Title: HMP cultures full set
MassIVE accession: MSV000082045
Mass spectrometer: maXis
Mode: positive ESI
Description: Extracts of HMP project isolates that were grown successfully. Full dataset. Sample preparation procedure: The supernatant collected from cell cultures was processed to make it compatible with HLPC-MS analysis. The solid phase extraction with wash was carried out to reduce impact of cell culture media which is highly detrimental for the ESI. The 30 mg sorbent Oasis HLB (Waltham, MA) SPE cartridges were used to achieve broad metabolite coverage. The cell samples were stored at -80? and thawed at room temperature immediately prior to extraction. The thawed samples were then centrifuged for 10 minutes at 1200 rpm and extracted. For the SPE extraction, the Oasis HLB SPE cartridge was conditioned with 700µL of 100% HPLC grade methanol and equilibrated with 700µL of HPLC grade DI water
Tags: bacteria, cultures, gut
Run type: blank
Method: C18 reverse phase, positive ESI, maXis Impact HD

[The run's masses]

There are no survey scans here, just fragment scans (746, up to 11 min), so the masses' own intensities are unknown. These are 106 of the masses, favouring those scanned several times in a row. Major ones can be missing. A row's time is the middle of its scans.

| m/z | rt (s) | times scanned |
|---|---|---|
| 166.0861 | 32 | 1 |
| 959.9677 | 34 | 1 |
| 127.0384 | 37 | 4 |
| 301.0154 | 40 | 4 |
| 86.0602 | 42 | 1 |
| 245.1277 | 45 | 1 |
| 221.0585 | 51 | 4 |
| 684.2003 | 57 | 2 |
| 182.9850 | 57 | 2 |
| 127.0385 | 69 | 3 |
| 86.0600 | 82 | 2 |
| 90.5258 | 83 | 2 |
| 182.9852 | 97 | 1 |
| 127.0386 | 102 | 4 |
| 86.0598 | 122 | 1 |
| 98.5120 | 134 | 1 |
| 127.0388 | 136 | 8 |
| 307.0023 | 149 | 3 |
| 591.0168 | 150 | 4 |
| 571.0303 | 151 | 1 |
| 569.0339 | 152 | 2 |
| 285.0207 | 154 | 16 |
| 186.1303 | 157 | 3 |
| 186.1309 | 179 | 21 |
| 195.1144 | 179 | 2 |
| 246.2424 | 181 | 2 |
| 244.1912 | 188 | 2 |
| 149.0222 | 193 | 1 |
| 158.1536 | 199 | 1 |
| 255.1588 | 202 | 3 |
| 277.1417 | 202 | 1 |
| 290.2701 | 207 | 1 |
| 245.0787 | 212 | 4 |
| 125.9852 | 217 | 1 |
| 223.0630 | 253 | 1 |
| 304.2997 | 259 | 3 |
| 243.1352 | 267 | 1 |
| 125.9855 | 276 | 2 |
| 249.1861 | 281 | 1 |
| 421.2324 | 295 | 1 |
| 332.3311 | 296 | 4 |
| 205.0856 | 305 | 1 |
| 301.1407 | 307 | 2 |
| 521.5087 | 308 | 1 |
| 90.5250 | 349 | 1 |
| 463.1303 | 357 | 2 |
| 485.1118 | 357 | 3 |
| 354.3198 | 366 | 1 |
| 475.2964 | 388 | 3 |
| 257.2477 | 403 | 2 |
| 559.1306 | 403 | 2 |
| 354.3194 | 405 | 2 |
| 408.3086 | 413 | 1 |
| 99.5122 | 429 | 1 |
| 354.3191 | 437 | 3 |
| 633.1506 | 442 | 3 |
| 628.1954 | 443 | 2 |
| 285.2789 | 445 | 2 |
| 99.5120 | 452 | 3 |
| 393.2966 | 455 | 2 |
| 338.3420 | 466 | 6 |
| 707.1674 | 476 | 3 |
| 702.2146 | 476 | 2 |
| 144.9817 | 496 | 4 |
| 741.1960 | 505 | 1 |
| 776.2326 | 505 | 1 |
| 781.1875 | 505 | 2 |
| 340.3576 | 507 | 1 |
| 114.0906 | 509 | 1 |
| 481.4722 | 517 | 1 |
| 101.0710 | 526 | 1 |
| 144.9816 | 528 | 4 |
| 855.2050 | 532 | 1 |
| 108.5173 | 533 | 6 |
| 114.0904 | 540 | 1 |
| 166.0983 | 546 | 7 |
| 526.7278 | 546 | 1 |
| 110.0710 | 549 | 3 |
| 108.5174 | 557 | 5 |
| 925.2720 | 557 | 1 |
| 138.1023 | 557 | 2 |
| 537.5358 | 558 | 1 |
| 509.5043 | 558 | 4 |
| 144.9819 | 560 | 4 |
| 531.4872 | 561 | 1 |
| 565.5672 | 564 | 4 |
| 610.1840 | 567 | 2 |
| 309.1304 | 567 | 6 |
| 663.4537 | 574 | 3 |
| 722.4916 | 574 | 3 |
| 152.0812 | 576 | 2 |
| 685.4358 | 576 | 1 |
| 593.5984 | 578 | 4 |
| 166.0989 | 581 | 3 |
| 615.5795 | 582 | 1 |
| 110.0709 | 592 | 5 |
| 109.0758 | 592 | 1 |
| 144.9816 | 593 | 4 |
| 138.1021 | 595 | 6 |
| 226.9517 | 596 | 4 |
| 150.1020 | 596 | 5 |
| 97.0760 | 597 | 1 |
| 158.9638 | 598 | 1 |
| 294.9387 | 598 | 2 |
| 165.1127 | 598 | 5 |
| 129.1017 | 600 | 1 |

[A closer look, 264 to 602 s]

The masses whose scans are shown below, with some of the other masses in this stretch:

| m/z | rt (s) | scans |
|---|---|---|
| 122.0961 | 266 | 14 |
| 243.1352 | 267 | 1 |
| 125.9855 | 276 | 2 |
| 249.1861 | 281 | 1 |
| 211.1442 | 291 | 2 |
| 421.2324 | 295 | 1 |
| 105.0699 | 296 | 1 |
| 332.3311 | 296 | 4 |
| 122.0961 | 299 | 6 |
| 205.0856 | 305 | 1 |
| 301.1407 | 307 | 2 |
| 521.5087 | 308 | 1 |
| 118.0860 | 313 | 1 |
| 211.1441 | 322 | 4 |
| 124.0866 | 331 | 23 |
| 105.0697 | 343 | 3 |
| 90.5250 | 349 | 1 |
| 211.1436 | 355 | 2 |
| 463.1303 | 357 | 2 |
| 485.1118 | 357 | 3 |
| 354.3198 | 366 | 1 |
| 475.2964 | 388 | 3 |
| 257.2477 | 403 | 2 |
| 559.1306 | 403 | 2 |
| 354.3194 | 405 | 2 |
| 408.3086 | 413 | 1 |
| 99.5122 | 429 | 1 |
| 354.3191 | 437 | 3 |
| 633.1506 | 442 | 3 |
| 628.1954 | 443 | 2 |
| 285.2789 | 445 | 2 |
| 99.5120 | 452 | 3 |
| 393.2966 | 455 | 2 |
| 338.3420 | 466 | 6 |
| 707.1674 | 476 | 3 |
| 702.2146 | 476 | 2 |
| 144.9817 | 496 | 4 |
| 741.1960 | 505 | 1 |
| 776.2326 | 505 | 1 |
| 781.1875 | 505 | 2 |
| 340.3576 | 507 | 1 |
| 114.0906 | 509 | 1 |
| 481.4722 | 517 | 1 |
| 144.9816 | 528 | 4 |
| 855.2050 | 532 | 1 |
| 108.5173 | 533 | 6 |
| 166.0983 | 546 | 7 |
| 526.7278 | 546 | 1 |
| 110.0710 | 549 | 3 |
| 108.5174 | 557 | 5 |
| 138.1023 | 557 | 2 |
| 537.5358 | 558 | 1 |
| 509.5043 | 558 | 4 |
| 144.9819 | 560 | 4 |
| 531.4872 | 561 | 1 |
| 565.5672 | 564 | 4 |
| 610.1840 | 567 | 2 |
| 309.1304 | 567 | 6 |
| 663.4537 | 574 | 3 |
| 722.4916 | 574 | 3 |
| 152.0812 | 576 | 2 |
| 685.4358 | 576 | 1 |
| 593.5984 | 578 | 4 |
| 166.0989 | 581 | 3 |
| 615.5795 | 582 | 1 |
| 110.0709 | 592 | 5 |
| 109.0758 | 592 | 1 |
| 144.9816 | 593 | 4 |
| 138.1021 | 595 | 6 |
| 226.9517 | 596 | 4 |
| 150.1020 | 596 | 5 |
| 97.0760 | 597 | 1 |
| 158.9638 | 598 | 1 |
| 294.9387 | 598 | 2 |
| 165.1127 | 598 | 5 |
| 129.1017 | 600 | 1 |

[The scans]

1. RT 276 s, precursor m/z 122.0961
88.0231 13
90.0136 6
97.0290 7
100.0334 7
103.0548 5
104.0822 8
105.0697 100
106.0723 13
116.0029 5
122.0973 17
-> Ion formula C8H12N+; adduct and structure open. This scan alone may not settle the call. Estimated probability 0.96.
Fragment ions:
122.0973: C8H12N+ precursor
105.0697: C8H9+ (loss of NH3)

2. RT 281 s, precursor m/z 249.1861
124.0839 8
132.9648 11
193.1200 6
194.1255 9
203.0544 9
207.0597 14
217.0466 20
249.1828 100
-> Ion formula C16H25O2+; adduct and structure open. This scan alone may not settle the call.

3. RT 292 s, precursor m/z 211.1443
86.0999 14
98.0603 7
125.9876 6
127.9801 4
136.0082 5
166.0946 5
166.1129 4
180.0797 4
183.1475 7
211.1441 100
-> Best ion formula, uncertain: C11H19N2O2+.

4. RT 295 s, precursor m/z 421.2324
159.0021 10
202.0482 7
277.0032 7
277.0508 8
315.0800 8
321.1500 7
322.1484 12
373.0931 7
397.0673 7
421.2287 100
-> Ion formula C18H39NaO7P+; adduct and structure open. This scan alone may not settle the call.

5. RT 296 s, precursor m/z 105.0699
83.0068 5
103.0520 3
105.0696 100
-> Ion formula C8H9+; adduct and structure open. This scan alone may not settle the call.

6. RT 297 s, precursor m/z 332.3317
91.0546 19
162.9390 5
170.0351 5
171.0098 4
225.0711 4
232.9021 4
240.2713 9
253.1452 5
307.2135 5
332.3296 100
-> [M]+ of C23H42N; a weak lead is Benzyl-dimethyl-tetradecylammonium, CCCCCCCCCCCCCC[N+](C)(C)Cc1ccccc1 or something close to it.

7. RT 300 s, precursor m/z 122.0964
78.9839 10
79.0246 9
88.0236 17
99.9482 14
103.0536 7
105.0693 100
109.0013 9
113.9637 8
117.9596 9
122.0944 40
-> Ion formula C8H12N+; adduct and structure open. This scan alone may not settle the call. Estimated probability 0.92.
Fragment ions:
105.0693: C8H9+ (loss of NH3)

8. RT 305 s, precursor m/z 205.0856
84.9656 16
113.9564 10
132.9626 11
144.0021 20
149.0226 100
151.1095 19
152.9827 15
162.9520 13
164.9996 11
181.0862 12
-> Best ion formula, uncertain: C12H13O3+.

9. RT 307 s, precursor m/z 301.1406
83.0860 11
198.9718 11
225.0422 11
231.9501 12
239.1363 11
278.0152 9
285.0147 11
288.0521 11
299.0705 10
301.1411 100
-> Best ion formula, uncertain: C16H22NaO4+. This scan alone may not settle the call.

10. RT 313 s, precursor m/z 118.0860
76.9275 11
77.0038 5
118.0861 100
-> Ion formula C5H12NO2+; adduct and structure open. This scan alone may not settle the call.

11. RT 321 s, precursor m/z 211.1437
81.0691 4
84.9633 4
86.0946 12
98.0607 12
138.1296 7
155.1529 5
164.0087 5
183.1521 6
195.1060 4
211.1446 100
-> Ion formula C11H19N2O2+; adduct and structure open.

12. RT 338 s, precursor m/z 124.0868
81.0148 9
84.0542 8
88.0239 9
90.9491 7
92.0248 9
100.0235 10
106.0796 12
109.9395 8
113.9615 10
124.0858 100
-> Ion formula C6H10N3+; adduct and structure open. This scan alone may not settle the call.

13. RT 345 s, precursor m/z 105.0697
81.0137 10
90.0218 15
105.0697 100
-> Ion formula C8H9+; adduct and structure open. This scan alone may not settle the call.

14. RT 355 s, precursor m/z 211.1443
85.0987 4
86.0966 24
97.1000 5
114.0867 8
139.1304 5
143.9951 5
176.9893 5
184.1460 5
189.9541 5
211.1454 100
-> By mass alone: 97.1000 C7H13+, 86.0966 C5H12N+. Possible markers: 86.0966 (leucine or isoleucine immonium). No formula scored well. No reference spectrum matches.

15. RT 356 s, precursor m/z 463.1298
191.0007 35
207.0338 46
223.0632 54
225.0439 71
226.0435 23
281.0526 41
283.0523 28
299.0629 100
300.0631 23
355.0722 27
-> No formula scored well. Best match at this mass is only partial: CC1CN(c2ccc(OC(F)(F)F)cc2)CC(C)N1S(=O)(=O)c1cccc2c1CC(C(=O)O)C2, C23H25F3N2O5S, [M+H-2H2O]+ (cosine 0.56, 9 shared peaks).

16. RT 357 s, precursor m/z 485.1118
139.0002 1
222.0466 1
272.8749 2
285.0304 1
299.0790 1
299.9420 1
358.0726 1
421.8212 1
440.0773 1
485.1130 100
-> Likely siloxane background ion. Estimated probability 0.79.

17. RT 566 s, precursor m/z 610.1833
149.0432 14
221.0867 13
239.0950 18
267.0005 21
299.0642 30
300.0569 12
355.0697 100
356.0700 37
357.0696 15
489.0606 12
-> Likely siloxane background ion. This scan alone may not settle the call. Estimated probability 0.93.

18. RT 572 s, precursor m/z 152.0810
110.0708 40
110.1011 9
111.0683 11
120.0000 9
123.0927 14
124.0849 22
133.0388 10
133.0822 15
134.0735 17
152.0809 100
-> Best ion formula, uncertain: C7H10N3O+. This scan alone may not settle the call.

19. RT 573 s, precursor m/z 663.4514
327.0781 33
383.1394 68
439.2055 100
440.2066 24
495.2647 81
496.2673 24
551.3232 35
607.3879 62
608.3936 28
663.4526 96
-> [M+H]+ of C42H63O4P, probably Tris(2,4-di-tert-butylphenyl)phosphate, CC(C)(C)c1ccc(OP(=O)(Oc2ccc(C(C)(C)C)cc2C(C)(C)C)Oc2ccc(C(C)(C)C)cc2C(C)(C)C)c(C(C)(C)C)c1. Estimated probability 0.81. Class: Organic phosphoric acids and derivatives.
Fragment ions:
663.4526: C42H64O4P+ precursor
607.3879: C38H56O4P+ (loss of C4H8)
551.3232: C34H48O4P+ (loss of C8H16)
495.2647: C30H40O4P+ (loss of C12H24)
383.1394: C22H24O4P+
Ranked candidates for C42H63O4P [M+H]+:
Tris(2,4-di-tert-butylphenyl)phosphate, CC(C)(C)c1ccc(OP(=O)(Oc2ccc(C(C)(C)C)cc2C(C)(C)C)Oc2ccc(C(C)(C)C)cc2C(C)(C)C)c(C(C)(C)C)c1 (0.81)
something else (0.19)

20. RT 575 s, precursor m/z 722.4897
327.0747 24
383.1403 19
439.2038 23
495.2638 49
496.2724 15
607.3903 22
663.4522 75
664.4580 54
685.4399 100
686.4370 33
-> Best ion formula, uncertain: C44H69NO5P+. Estimated probability 0.58.
Fragment ions:
664.4580: C42H65O4P+•
663.4522: C42H64O4P+ (loss of C2H5NO)
607.3903: C38H56O4P+ (loss of C6H13NO)
496.2724: C30H41O4P+•
495.2638: C30H40O4P+
439.2038: C26H32O4P+
327.0747: C18H16O4P+

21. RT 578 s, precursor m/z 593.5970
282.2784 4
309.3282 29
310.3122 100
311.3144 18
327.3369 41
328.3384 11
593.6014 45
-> Ion formula C38H77N2O2+; adduct and structure open. This scan alone may not settle the call.

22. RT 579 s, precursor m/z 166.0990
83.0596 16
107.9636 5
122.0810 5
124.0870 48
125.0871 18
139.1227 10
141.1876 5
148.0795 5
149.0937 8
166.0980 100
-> Precursor loses C2H2O to 124.0870. No formula scored well. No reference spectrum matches.

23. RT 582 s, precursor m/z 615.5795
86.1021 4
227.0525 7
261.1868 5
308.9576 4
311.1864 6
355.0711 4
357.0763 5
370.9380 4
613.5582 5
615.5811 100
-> Ion formula C38H76N2NaO2+; adduct and structure open. This ion alone may not settle the call.

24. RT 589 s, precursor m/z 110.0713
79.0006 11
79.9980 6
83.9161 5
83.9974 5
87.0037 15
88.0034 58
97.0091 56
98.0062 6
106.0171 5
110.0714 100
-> Ion formula C5H8N3+; adduct and structure open. This scan alone may not settle the call.

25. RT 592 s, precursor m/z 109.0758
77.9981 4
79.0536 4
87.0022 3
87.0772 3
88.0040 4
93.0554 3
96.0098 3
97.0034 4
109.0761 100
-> Best ion formula, uncertain: C6H9N2+.

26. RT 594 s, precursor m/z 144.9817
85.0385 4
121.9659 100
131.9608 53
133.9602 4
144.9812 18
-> Likely inorganic or metal-containing ion. Estimated probability 0.80.

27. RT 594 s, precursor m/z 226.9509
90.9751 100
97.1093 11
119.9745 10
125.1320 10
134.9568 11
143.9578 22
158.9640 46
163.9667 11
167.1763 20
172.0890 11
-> Best ion formula, uncertain: C5H7O4S3+. This scan alone may not settle the call. Some main peaks are unassigned, so the spectrum may be mixed.

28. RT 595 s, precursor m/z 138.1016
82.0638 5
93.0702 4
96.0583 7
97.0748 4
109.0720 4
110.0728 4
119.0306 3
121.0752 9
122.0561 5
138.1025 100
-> Best ion formula, uncertain: C7H12N3+. This scan alone may not settle the call.

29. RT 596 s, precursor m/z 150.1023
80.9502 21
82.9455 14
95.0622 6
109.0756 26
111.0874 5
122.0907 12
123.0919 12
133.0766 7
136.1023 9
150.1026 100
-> Best ion formula, uncertain: C8H12N3+. This scan alone may not settle the call.

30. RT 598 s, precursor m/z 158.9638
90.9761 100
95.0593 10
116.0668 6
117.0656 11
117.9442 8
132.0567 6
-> Likely salt cluster ion. Estimated probability 0.97.

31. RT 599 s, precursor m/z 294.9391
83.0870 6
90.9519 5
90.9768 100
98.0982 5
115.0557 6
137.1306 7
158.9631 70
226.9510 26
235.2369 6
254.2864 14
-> Likely salt cluster ion. Estimated probability 0.97.

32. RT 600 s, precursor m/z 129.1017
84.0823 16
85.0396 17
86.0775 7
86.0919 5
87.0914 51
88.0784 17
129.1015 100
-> Ion formula C6H13N2O+; adduct and structure open. This scan alone may not settle the call. Estimated probability 0.97.
Fragment ions:
129.1015: C6H13N2O+ precursor
87.0914: C4H11N2+ (loss of C2H2O)
85.0396: C3H5N2O+ (loss of C3H8)

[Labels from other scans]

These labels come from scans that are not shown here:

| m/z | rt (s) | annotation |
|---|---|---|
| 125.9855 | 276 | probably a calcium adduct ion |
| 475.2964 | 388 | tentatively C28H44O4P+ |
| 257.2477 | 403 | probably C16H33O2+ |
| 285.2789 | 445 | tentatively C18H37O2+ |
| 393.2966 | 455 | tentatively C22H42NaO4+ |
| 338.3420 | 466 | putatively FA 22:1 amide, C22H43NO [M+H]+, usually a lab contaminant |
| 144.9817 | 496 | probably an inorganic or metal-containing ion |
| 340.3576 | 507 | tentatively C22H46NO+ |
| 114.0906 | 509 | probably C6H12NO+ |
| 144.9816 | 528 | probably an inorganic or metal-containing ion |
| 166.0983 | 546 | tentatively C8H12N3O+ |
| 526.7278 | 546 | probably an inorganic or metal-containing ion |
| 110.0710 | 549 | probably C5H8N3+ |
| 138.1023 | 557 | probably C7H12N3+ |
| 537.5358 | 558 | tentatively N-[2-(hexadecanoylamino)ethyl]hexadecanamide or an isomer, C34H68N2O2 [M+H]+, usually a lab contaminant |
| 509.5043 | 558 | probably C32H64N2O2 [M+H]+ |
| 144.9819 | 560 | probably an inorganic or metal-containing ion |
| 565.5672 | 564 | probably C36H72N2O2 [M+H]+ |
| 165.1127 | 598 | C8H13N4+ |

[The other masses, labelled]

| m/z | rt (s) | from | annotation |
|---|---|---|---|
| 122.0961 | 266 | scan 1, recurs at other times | probably C8H12N+ (perhaps background, or a peak's tail) |
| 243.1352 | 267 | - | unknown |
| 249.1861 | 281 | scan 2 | probably C16H25O2+ |
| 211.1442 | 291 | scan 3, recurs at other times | tentatively C11H19N2O2+ (perhaps background, or a peak's tail) |
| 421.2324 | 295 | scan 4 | probably C18H39NaO7P+ |
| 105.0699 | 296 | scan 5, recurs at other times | probably C8H9+ (perhaps background, or a peak's tail) |
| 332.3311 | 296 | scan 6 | tentatively Benzyl-dimethyl-tetradecylammonium or an isomer, C23H42N [M]+, usually a lab contaminant |
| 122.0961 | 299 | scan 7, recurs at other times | probably C8H12N+ (perhaps background, or a peak's tail) |
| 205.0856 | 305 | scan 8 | tentatively C12H13O3+ |
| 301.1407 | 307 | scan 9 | tentatively C16H22NaO4+ |
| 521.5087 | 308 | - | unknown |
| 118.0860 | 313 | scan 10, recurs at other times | probably C5H12NO2+ (perhaps background, or a peak's tail) |
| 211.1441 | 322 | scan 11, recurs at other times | probably C11H19N2O2+ (perhaps background, or a peak's tail) |
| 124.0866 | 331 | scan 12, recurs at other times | probably C6H10N3+ (perhaps background, or a peak's tail) |
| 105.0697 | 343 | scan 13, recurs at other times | probably C8H9+ (perhaps background, or a peak's tail) |
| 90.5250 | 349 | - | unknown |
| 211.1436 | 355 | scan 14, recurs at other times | unknown (perhaps background, or a peak's tail) |
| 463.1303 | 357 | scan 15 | unknown |
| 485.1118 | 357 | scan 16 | probably a siloxane background ion |
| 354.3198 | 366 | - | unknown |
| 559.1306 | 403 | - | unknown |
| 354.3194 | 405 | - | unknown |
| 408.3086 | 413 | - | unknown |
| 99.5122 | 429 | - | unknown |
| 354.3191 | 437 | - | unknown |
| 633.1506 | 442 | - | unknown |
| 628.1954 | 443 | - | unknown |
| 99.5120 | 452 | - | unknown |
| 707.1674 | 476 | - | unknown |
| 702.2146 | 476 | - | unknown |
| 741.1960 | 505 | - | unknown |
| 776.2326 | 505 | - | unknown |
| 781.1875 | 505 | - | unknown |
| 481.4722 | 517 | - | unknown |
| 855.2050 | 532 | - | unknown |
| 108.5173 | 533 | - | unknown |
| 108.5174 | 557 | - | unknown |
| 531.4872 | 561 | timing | probably [M+Na]+ of the molecule that gives 509.5043 (C32H64N2O2) |
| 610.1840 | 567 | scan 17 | probably a siloxane background ion |
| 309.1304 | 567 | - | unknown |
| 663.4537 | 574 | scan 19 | likely Tris(2,4-di-tert-butylphenyl)phosphate, C42H63O4P [M+H]+, usually a lab contaminant |
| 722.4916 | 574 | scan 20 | tentatively C44H69NO5P+ |
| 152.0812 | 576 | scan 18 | tentatively C7H10N3O+ |
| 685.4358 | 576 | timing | probably [M+Na]+ of the molecule that gives 663.4537 (likely Tris(2,4-di-tert-butylphenyl)phosphate), usually a lab contaminant |
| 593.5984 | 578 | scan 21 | probably C38H77N2O2+ |
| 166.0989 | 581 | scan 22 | unknown |
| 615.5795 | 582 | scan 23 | probably C38H76N2NaO2+ |
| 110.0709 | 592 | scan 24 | probably C5H8N3+ |
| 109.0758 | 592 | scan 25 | tentatively C6H9N2+ |
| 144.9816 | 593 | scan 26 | probably an inorganic or metal-containing ion |
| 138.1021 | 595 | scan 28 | tentatively C7H12N3+ |
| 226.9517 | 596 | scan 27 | tentatively C5H7O4S3+ (the spectrum may be mixed) |
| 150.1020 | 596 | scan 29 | tentatively C8H12N3+ |
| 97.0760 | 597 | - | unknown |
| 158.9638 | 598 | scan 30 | probably a salt cluster ion |
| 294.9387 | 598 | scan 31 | probably a salt cluster ion |
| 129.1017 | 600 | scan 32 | probably C6H13N2O+ |

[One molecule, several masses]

- At 558 s, 2 masses probably come from one molecule, C32H64N2O2: 509.5043 [M+H]+ and 531.4872 [M+Na]+.
- At 574 s, 2 masses probably come from one molecule, likely Tris(2,4-di-tert-butylphenyl)phosphate (C42H63O4P), usually a lab contaminant: 663.4537 [M+H]+ and 685.4358 [M+Na]+.